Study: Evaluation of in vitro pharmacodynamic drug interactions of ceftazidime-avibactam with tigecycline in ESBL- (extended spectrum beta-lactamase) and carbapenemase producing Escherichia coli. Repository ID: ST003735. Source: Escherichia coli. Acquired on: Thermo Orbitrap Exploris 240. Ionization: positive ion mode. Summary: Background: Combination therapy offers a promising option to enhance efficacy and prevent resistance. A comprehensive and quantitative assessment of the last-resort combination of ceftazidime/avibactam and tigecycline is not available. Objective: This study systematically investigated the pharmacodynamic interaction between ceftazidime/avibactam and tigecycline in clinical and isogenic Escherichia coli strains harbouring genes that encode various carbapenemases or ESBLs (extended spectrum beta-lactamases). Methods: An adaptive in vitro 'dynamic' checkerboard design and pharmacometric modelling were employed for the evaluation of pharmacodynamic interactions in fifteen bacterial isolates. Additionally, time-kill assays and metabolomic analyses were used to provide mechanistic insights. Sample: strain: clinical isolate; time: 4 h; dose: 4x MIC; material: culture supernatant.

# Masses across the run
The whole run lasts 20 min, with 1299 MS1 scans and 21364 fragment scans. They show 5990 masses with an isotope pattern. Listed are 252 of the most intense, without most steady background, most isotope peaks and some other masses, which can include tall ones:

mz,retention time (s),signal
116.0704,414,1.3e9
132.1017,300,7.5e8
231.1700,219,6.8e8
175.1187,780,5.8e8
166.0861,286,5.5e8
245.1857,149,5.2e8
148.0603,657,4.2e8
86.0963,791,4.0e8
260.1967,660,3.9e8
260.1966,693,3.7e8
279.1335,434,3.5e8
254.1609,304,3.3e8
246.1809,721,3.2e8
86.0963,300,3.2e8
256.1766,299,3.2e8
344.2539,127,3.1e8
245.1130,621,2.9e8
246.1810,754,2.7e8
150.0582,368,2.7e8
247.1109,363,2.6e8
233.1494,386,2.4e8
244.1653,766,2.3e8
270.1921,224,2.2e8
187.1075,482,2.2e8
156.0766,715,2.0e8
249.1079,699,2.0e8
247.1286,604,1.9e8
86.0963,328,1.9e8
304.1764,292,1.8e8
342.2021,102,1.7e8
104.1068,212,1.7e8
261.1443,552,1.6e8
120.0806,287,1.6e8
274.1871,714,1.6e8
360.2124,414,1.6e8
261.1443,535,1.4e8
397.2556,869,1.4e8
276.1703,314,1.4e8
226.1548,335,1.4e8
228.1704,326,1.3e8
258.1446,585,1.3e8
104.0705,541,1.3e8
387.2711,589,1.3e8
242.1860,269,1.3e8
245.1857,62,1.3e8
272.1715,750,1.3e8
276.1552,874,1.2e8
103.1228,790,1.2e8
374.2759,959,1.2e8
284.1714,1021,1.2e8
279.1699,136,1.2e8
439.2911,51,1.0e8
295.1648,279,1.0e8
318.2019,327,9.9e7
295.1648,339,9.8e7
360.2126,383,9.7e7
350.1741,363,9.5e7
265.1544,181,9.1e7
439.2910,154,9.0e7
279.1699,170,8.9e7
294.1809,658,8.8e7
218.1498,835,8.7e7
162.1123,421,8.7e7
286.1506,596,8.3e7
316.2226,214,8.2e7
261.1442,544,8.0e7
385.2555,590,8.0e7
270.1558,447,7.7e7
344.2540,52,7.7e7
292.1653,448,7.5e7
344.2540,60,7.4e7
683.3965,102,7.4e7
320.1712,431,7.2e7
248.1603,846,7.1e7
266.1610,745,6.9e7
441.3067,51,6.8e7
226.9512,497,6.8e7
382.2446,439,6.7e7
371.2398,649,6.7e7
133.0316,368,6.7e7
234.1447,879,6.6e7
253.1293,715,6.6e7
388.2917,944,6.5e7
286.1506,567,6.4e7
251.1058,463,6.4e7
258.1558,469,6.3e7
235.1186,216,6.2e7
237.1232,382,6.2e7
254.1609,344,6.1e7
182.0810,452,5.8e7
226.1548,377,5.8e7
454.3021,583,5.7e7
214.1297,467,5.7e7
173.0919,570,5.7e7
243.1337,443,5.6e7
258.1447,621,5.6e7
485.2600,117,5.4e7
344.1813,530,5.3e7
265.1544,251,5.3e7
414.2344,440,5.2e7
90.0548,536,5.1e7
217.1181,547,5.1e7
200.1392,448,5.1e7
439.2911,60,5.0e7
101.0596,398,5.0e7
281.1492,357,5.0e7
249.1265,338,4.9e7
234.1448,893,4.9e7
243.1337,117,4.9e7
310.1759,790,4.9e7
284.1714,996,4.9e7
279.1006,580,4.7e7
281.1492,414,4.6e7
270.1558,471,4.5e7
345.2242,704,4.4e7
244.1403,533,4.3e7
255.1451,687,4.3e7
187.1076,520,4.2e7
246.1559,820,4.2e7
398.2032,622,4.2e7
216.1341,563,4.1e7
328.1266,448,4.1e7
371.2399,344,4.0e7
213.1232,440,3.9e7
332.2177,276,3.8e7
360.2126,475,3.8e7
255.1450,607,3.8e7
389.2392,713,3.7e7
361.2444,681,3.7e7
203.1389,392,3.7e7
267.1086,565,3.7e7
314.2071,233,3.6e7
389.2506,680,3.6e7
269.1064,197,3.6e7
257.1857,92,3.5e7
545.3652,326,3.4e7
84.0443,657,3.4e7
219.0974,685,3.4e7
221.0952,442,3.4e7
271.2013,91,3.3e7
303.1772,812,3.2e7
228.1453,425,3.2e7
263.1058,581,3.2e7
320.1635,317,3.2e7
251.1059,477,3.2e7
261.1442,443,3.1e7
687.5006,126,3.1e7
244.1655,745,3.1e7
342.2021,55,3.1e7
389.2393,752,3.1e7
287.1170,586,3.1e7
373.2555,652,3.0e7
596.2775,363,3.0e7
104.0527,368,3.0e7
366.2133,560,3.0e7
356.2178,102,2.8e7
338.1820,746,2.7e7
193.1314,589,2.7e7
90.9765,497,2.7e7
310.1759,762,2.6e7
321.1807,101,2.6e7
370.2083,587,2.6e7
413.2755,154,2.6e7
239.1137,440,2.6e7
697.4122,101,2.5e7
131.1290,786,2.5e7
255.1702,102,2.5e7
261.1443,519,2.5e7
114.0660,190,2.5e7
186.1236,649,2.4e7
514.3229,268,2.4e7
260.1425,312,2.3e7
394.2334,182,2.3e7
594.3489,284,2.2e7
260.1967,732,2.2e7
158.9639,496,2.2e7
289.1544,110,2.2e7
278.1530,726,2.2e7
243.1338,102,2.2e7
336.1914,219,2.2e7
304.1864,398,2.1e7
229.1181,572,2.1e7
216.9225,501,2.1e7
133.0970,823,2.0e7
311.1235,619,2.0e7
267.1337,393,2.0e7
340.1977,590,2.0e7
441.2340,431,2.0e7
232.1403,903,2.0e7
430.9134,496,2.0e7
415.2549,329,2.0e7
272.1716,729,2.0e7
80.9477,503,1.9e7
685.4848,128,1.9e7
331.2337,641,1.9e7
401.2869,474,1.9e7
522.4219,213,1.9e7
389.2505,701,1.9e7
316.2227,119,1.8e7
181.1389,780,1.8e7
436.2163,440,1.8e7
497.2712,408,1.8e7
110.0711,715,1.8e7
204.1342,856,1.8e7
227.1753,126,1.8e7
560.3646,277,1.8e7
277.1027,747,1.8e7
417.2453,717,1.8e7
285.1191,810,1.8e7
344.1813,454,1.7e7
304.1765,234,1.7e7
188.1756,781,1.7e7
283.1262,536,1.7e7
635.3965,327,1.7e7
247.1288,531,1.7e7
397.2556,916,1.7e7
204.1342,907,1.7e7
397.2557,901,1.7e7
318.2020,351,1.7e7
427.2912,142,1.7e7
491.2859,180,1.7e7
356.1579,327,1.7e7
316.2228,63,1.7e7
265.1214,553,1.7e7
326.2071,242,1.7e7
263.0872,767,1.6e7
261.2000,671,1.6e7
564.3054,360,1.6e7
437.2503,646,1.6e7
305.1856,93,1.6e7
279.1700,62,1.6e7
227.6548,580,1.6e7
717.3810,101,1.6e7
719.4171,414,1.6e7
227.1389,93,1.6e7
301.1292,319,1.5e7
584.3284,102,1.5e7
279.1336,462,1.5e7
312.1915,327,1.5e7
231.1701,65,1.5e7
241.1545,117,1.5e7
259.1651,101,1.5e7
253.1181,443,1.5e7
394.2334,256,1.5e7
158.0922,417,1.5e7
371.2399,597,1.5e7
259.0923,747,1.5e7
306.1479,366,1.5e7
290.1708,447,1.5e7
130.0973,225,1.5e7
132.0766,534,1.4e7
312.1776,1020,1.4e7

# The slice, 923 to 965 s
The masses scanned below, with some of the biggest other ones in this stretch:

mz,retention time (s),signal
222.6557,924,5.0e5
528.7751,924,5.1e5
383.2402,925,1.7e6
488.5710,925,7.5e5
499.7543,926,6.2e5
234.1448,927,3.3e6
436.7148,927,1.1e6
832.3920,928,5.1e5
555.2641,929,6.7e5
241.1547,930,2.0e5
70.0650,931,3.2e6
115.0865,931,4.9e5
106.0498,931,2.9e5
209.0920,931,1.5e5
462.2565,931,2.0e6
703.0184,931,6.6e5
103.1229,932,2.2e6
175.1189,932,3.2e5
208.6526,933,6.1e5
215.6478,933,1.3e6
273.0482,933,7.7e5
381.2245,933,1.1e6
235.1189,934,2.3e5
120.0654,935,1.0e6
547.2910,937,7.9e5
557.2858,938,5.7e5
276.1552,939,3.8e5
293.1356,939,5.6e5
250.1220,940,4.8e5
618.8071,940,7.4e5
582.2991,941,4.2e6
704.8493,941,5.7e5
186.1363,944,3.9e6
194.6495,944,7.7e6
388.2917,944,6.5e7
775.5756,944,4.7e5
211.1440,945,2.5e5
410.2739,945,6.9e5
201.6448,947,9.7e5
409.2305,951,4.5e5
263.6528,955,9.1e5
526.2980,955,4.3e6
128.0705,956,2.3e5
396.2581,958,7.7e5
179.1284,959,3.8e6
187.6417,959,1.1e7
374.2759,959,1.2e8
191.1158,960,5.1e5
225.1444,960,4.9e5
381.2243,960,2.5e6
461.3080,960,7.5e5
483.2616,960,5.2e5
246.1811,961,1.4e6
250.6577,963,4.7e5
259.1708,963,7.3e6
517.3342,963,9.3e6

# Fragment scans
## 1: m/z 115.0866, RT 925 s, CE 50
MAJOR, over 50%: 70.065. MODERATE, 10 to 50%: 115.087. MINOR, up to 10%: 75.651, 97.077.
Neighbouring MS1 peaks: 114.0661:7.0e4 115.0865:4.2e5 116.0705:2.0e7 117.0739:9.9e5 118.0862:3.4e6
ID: The ion is C5H11N2O+. Estimated probability 1.00. Likely class: Carboxylic acids and derivatives. Possibly formed in the source.
Peak formulas, by exact mass:
115.087: C5H11N2O+ precursor
70.065: C4H8N+ (CH3NO lost)

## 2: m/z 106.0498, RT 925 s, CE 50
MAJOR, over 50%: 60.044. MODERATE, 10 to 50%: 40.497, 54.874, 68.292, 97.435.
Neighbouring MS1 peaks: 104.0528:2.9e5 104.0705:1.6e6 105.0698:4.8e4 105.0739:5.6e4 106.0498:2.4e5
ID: Ion C3H8NO3+, likely [M+H]+ of C3H7NO3; structure open. Estimated probability 0.92. Likely class: Carboxylic acids and derivatives. This scan alone may not settle the call.
Peak formulas, by exact mass:
60.044: C2H6NO+ (CH2O2 lost)
Ranked candidates for C3H7NO3 [M+H]+:
46% SERINE, NC(CO)C(=O)O
4% [(1S)-1-carboxyethyl]-oxidoazanium, CC([NH2+][O-])C(=O)O
50% none of these

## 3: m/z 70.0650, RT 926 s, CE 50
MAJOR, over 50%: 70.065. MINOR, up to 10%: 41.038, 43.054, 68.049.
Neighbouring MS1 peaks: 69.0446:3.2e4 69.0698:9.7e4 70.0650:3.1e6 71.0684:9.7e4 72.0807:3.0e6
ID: The ion is C4H8N+. Estimated probability 0.99.
Peak formulas, by exact mass:
70.065: C4H8N+ precursor
43.054: C3H7+ (HCN lost)
41.038: C3H5+ (CH3N lost)

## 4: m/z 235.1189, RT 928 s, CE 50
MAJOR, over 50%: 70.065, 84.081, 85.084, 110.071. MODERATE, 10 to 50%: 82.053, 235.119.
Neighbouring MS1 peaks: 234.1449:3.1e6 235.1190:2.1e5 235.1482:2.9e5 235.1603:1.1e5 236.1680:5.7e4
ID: [M+H]+ of C11H14N4O2, probably Cyclo(his-pro), O=C1C(Cc2cnc[nH]2)N=C(O)C2CCCN12. Estimated probability 0.88. Likely class: Carboxylic acids and derivatives. The spectrum may be mixed.
Peak formulas, by exact mass:
235.119: C11H15N4O2+ precursor
110.071: C5H8N3+ histidine immonium
84.081: C5H10N+
70.065: C4H8N+ pyrrolinium (proline/pyrrolidine immonium)
Ranked candidates for C11H14N4O2 [M+H]+:
88% Cyclo(his-pro), O=C1C(Cc2cnc[nH]2)N=C(O)C2CCCN12
12% none of these

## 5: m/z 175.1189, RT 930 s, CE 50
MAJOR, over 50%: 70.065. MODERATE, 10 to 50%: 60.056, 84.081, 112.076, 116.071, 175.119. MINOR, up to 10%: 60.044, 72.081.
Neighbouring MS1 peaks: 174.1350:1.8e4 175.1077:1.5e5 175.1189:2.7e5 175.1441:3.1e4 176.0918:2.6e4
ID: [M+H]+ of C6H14N4O2, probably Arginine, NC(N)=NCCCC(N)C(=O)O. Estimated probability 0.77. Likely class: Carboxylic acids and derivatives.
Peak formulas, by exact mass:
175.119: C6H15N4O2+ precursor
116.071: C5H10NO2+ (CH5N3 lost)
84.081: C5H10N+ (CH5N3O2 lost)
72.081: C4H10N+
70.065: C4H8N+
60.044: C2H6NO+
Ranked candidates for C6H14N4O2 [M+H]+:
77% Arginine, NC(N)=NCCCC(N)C(=O)O
23% none of these

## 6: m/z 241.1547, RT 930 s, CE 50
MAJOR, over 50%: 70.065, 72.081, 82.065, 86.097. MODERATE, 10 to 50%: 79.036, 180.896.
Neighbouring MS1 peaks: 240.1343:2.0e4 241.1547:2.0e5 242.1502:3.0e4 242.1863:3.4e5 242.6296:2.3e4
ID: Ion C12H21N2O3+, likely [M+H]+ of C12H20N2O3; structure open. Estimated probability 0.85. Likely class: Carboxylic acids and derivatives.
Peak formulas, by exact mass:
86.097: C5H12N+
82.065: C5H8N+
72.081: C4H10N+
70.065: C4H8N+

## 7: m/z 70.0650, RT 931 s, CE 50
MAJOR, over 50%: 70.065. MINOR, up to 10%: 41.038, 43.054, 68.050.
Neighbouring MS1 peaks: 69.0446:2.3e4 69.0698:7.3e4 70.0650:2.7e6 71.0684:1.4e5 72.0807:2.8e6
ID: The ion is C4H8N+. Estimated probability 0.99.
Peak formulas, by exact mass:
70.065: C4H8N+ precursor
43.054: C3H7+ (HCN lost)
41.038: C3H5+ (CH3N lost)

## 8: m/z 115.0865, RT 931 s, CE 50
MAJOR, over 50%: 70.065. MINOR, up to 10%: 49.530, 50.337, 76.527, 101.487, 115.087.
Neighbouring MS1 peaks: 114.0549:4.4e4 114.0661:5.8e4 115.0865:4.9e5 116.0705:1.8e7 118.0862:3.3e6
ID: Ion C5H11N2O+, likely [M+H]+ of C5H10N2O; structure open. Estimated probability 0.78. Likely class: Carboxylic acids and derivatives. This scan alone may not settle the call.
Peak formulas, by exact mass:
115.087: C5H11N2O+ precursor
70.065: C4H8N+ (CH3NO lost)
Ranked candidates for C5H10N2O [M+H]+:
29% prolinamide, NC(=O)C1CCCN1
3% 3-aminopiperidin-2-one, NC1CCCNC1=O
68% none of these

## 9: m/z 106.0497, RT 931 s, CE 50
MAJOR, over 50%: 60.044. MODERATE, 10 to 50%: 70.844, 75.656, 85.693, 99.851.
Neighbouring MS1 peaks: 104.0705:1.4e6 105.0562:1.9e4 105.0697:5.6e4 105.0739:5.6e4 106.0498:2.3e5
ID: Ion C3H8NO3+, likely [M+H]+ of C3H7NO3; structure open. This scan alone may not settle the call. Estimated probability 0.80.
Peak formulas, by exact mass:
60.044: C2H6NO+ (CH2O2 lost)
Ranked candidates for C3H7NO3 [M+H]+:
33% SERINE, NC(CO)C(=O)O
8% 1-amino-1,3-dihydroxypropan-2-one, NC(O)C(=O)CO
59% none of these

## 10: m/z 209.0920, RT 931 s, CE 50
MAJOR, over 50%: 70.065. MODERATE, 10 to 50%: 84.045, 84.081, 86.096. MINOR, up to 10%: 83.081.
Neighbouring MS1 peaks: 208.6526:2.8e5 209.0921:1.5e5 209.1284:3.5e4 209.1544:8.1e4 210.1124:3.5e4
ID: Ion C10H13N2O3+, likely [M+H]+ of C10H12N2O3; structure open. Estimated probability 0.72. The spectrum may be mixed.
Peak formulas, by exact mass:
84.081: C5H10N+
84.045: C4H6NO+
70.065: C4H8N+

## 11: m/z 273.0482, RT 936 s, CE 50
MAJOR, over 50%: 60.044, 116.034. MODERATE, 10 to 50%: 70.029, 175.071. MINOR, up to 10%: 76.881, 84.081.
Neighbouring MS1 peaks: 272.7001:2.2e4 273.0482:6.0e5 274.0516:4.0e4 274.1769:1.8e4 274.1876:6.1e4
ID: Ion C6H14N2O8P+, likely [M+H]+ of C6H13N2O8P; structure open. Estimated probability 0.99.
Peak formulas, by exact mass:
175.071: C6H11N2O4+ (H3PO4 lost)
116.034: C4H6NO3+
84.081: C5H10N+
70.029: C3H4NO+
60.044: C2H6NO+
Ranked candidates for C6H13N2O8P [M+H]+:
13% NC(CO)C(=O)NC(COP(=O)(O)O)C(=O)O (in silico)
7% NC(COP(=O)(O)O)C(=O)NC(CO)C(=O)O (in silico)
80% none of these

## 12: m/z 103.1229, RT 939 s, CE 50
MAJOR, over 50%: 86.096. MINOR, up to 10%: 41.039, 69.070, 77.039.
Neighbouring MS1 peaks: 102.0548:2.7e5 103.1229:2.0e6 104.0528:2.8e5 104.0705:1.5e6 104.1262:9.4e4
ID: Best structure, with high confidence: Cadaverine, NCCCCCN (C5H14N2, [M+H]+). Estimated probability 0.91. Likely class: Organonitrogen compounds.
Peak formulas, by exact mass:
86.096: C5H12N+ (NH3 lost)
Ranked candidates for C5H14N2 [M+H]+:
91% Cadaverine, NCCCCCN
9% none of these

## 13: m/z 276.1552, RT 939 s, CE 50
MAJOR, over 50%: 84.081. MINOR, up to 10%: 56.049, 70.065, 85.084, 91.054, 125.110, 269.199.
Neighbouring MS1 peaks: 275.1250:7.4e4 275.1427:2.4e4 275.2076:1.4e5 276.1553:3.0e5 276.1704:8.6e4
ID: [M+H]+ of C11H21N3O5; a weak lead is lysylglutamic acid, NCCCCC(N)C(=O)NC(CCC(=O)O)C(=O)O or something close to it. Estimated probability 0.52. Likely class: Carboxylic acids and derivatives.
Peak formulas, by exact mass:
91.054: C7H7+
84.081: C5H10N+
70.065: C4H8N+
56.049: C3H6N+

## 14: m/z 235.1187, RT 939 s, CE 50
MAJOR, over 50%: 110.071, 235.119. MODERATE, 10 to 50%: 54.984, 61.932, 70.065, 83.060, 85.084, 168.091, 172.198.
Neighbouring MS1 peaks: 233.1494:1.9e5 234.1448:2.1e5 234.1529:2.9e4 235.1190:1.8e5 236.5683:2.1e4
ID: [M+H]+ of C11H14N4O2, probably Cyclo(his-pro), O=C1C(Cc2cnc[nH]2)N=C(O)C2CCCN12. Estimated probability 0.80. Likely class: Carboxylic acids and derivatives.
Peak formulas, by exact mass:
235.119: C11H15N4O2+ precursor
110.071: C5H8N3+ histidine immonium
83.060: C4H7N2+
70.065: C4H8N+ pyrrolinium (proline/pyrrolidine immonium)
Ranked candidates for C11H14N4O2 [M+H]+:
80% Cyclo(his-pro), O=C1C(Cc2cnc[nH]2)N=C(O)C2CCCN12
20% none of these

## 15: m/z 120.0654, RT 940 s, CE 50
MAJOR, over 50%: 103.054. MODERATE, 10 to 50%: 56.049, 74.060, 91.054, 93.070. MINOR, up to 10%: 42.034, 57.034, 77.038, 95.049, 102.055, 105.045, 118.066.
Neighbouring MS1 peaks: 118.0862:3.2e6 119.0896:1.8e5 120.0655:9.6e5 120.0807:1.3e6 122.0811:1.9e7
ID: The ion is C4H10NO3+. The spectrum may be mixed.

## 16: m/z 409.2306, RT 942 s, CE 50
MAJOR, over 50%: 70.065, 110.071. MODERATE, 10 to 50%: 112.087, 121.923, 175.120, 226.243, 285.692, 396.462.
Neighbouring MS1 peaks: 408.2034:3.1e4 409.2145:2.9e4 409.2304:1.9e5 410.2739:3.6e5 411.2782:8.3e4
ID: Ion C17H29N8O4+, likely [M+H]+ of C17H28N8O4; structure open. Estimated probability 0.93.
Peak formulas, by exact mass:
112.087: C5H10N3+
110.071: C5H8N3+
70.065: C4H8N+
Ranked candidates for C17H28N8O4 [M+H]+:
16% NC(N)=NCCCC(NC(=O)C(Cc1cnc[nH]1)NC(=O)C1CCCN1)C(=O)O
8% NC(N)=NCCCC(N)C(=O)NC(Cc1cnc[nH]1)C(=O)N1CCCC1C(=O)O
76% none of these

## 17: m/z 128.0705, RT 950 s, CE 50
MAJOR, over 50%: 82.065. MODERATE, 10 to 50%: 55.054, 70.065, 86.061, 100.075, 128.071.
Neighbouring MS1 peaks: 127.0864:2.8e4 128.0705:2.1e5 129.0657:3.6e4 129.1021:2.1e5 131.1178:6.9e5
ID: Ion C6H10NO2+, likely [M+H]+ of C6H9NO2; structure open. Estimated probability 0.89. Likely class: Carboxylic acids and derivatives.
Peak formulas, by exact mass:
128.071: C6H10NO2+ precursor
100.075: C5H10NO+ (CO lost)
86.061: C4H8NO+ (C2H2O lost)
82.065: C5H8N+ (CH2O2 lost)
70.065: C4H8N+ (C2H2O2 lost)
55.054: C4H7+ (C2H3NO2 lost)

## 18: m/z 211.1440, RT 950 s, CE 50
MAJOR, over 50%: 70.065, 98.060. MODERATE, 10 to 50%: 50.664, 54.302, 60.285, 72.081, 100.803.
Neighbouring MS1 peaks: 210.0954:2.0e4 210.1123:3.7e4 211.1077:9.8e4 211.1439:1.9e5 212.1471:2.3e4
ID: The ion is C11H19N2O2+. Estimated probability 1.00. Likely class: Carboxylic acids and derivatives.
Peak formulas, by exact mass:
98.060: C5H8NO+
72.081: C4H10N+
70.065: C4H8N+

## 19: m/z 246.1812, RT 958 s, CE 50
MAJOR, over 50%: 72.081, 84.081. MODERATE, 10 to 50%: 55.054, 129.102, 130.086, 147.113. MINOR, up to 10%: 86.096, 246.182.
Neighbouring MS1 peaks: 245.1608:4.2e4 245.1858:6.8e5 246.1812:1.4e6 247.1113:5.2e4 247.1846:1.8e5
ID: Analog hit: Lysyl-Isoleucine | CCC(C)C(NC(=O)C(N)CCCCN)C(=O)O | [M+H]+ | delta -14.0157 | -CH2. So [M+H]+ of C11H23N3O3. The scaffold is a hypothesis.
Peak formulas, by exact mass:
246.182: C11H24N3O3+ precursor
147.113: C6H15N2O2+ (C5H9NO lost)
130.086: C6H12NO2+
129.102: C6H13N2O+
86.096: C5H12N+
84.081: C5H10N+
72.081: C4H10N+
55.054: C4H7+

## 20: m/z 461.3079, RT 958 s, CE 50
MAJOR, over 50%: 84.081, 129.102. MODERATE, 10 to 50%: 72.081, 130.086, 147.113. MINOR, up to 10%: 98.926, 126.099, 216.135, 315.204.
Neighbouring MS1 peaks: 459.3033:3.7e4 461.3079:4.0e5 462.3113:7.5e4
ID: Ion C20H41N6O6+, likely [M+H]+ of C20H40N6O6; structure open. Estimated probability 0.99. Likely class: Polypeptides.
Peak formulas, by exact mass:
147.113: C6H15N2O2+
130.086: C6H12NO2+
129.102: C6H13N2O+
84.081: C5H10N+
72.081: C4H10N+
Ranked candidates for C20H40N6O6 [M+H]+:
19% CC(C)C(NC(=O)C(CCCCN)NC(=O)C(N)CO)C(=O)NC(CCCCN)C(=O)O (in silico)
81% none of these

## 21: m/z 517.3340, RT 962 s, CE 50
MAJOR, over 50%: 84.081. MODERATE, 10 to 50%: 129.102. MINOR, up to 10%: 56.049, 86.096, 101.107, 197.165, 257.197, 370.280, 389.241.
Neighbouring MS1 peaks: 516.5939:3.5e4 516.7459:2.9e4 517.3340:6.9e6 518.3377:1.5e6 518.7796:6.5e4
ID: The ion is C23H45N6O7+. Estimated probability 1.00.
Peak formulas, by exact mass:
129.102: C6H13N2O+
101.107: C5H13N2+
86.096: C5H12N+
84.081: C5H10N+

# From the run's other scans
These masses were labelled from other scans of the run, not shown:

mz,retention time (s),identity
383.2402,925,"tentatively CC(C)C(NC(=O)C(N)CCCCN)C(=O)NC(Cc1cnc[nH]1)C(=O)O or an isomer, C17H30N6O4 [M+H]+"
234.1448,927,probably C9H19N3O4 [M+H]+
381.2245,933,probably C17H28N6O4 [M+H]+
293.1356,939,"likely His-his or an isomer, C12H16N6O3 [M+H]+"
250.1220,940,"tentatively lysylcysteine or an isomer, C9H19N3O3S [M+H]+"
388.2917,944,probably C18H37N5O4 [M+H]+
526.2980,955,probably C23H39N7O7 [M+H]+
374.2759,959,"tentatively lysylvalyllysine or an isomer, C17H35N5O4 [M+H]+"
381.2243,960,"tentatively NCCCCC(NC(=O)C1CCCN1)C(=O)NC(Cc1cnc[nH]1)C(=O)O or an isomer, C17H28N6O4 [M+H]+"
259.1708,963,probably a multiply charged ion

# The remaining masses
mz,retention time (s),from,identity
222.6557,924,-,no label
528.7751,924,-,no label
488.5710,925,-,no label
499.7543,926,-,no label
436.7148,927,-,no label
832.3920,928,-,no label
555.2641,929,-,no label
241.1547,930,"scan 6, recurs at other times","probably C12H20N2O3 [M+H]+ (perhaps background, or a peak's tail)"
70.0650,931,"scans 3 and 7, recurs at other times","C4H8N+ (perhaps background, or a peak's tail)"
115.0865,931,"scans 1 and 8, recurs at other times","probably C5H10N2O [M+H]+ (perhaps background, or a peak's tail)"
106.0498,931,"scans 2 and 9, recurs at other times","probably C3H7NO3 [M+H]+ (perhaps background, or a peak's tail)"
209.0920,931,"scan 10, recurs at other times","probably C10H12N2O3 [M+H]+ (the spectrum may be mixed) (perhaps background, or a peak's tail)"
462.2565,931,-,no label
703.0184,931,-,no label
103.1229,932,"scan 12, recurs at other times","Cadaverine, C5H14N2 [M+H]+ (perhaps background, or a peak's tail)"
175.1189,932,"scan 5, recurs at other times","likely Arginine, C6H14N4O2 [M+H]+ (perhaps background, or a peak's tail)"
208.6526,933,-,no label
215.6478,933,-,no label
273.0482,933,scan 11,probably C6H13N2O8P [M+H]+
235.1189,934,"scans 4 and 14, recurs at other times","likely Cyclo(his-pro), C11H14N4O2 [M+H]+ (the spectrum may be mixed) (perhaps background, or a peak's tail)"
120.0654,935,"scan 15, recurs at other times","probably C4H10NO3+ (the spectrum may be mixed) (perhaps background, or a peak's tail)"
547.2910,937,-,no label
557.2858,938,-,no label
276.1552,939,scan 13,"tentatively lysylglutamic acid or an isomer, C11H21N3O5 [M+H]+"
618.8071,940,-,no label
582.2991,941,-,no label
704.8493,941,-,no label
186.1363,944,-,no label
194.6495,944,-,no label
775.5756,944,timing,probably [2M+H]+ of the molecule that gives 388.2917 (C18H37N5O4)
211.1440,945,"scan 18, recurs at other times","C11H19N2O2+ (perhaps background, or a peak's tail)"
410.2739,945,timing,probably [M+Na]+ of the molecule that gives 388.2917 (C18H37N5O4)
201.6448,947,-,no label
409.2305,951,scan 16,probably C17H28N8O4 [M+H]+
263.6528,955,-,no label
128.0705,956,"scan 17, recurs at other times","probably C6H9NO2 [M+H]+ (perhaps background, or a peak's tail)"
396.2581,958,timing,probably [M+Na]+ of the molecule that gives 374.2759 (tentatively lysylvalyllysine or an isomer)
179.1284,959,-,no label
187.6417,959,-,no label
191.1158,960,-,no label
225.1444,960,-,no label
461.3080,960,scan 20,probably C20H40N6O6 [M+H]+
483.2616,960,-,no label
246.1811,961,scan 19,probably C11H23N3O3 [M+H]+
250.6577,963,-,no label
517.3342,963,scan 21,C23H45N6O7+

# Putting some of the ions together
- At 944 s, 3 masses probably come from one molecule, C18H37N5O4: 388.2917 [M+H]+, 410.2739 [M+Na]+ and 775.5756 [2M+H]+.
- At 959 s, 2 masses probably come from one molecule, tentatively lysylvalyllysine or an isomer (C17H35N5O4): 374.2759 [M+H]+ and 396.2581 [M+Na]+.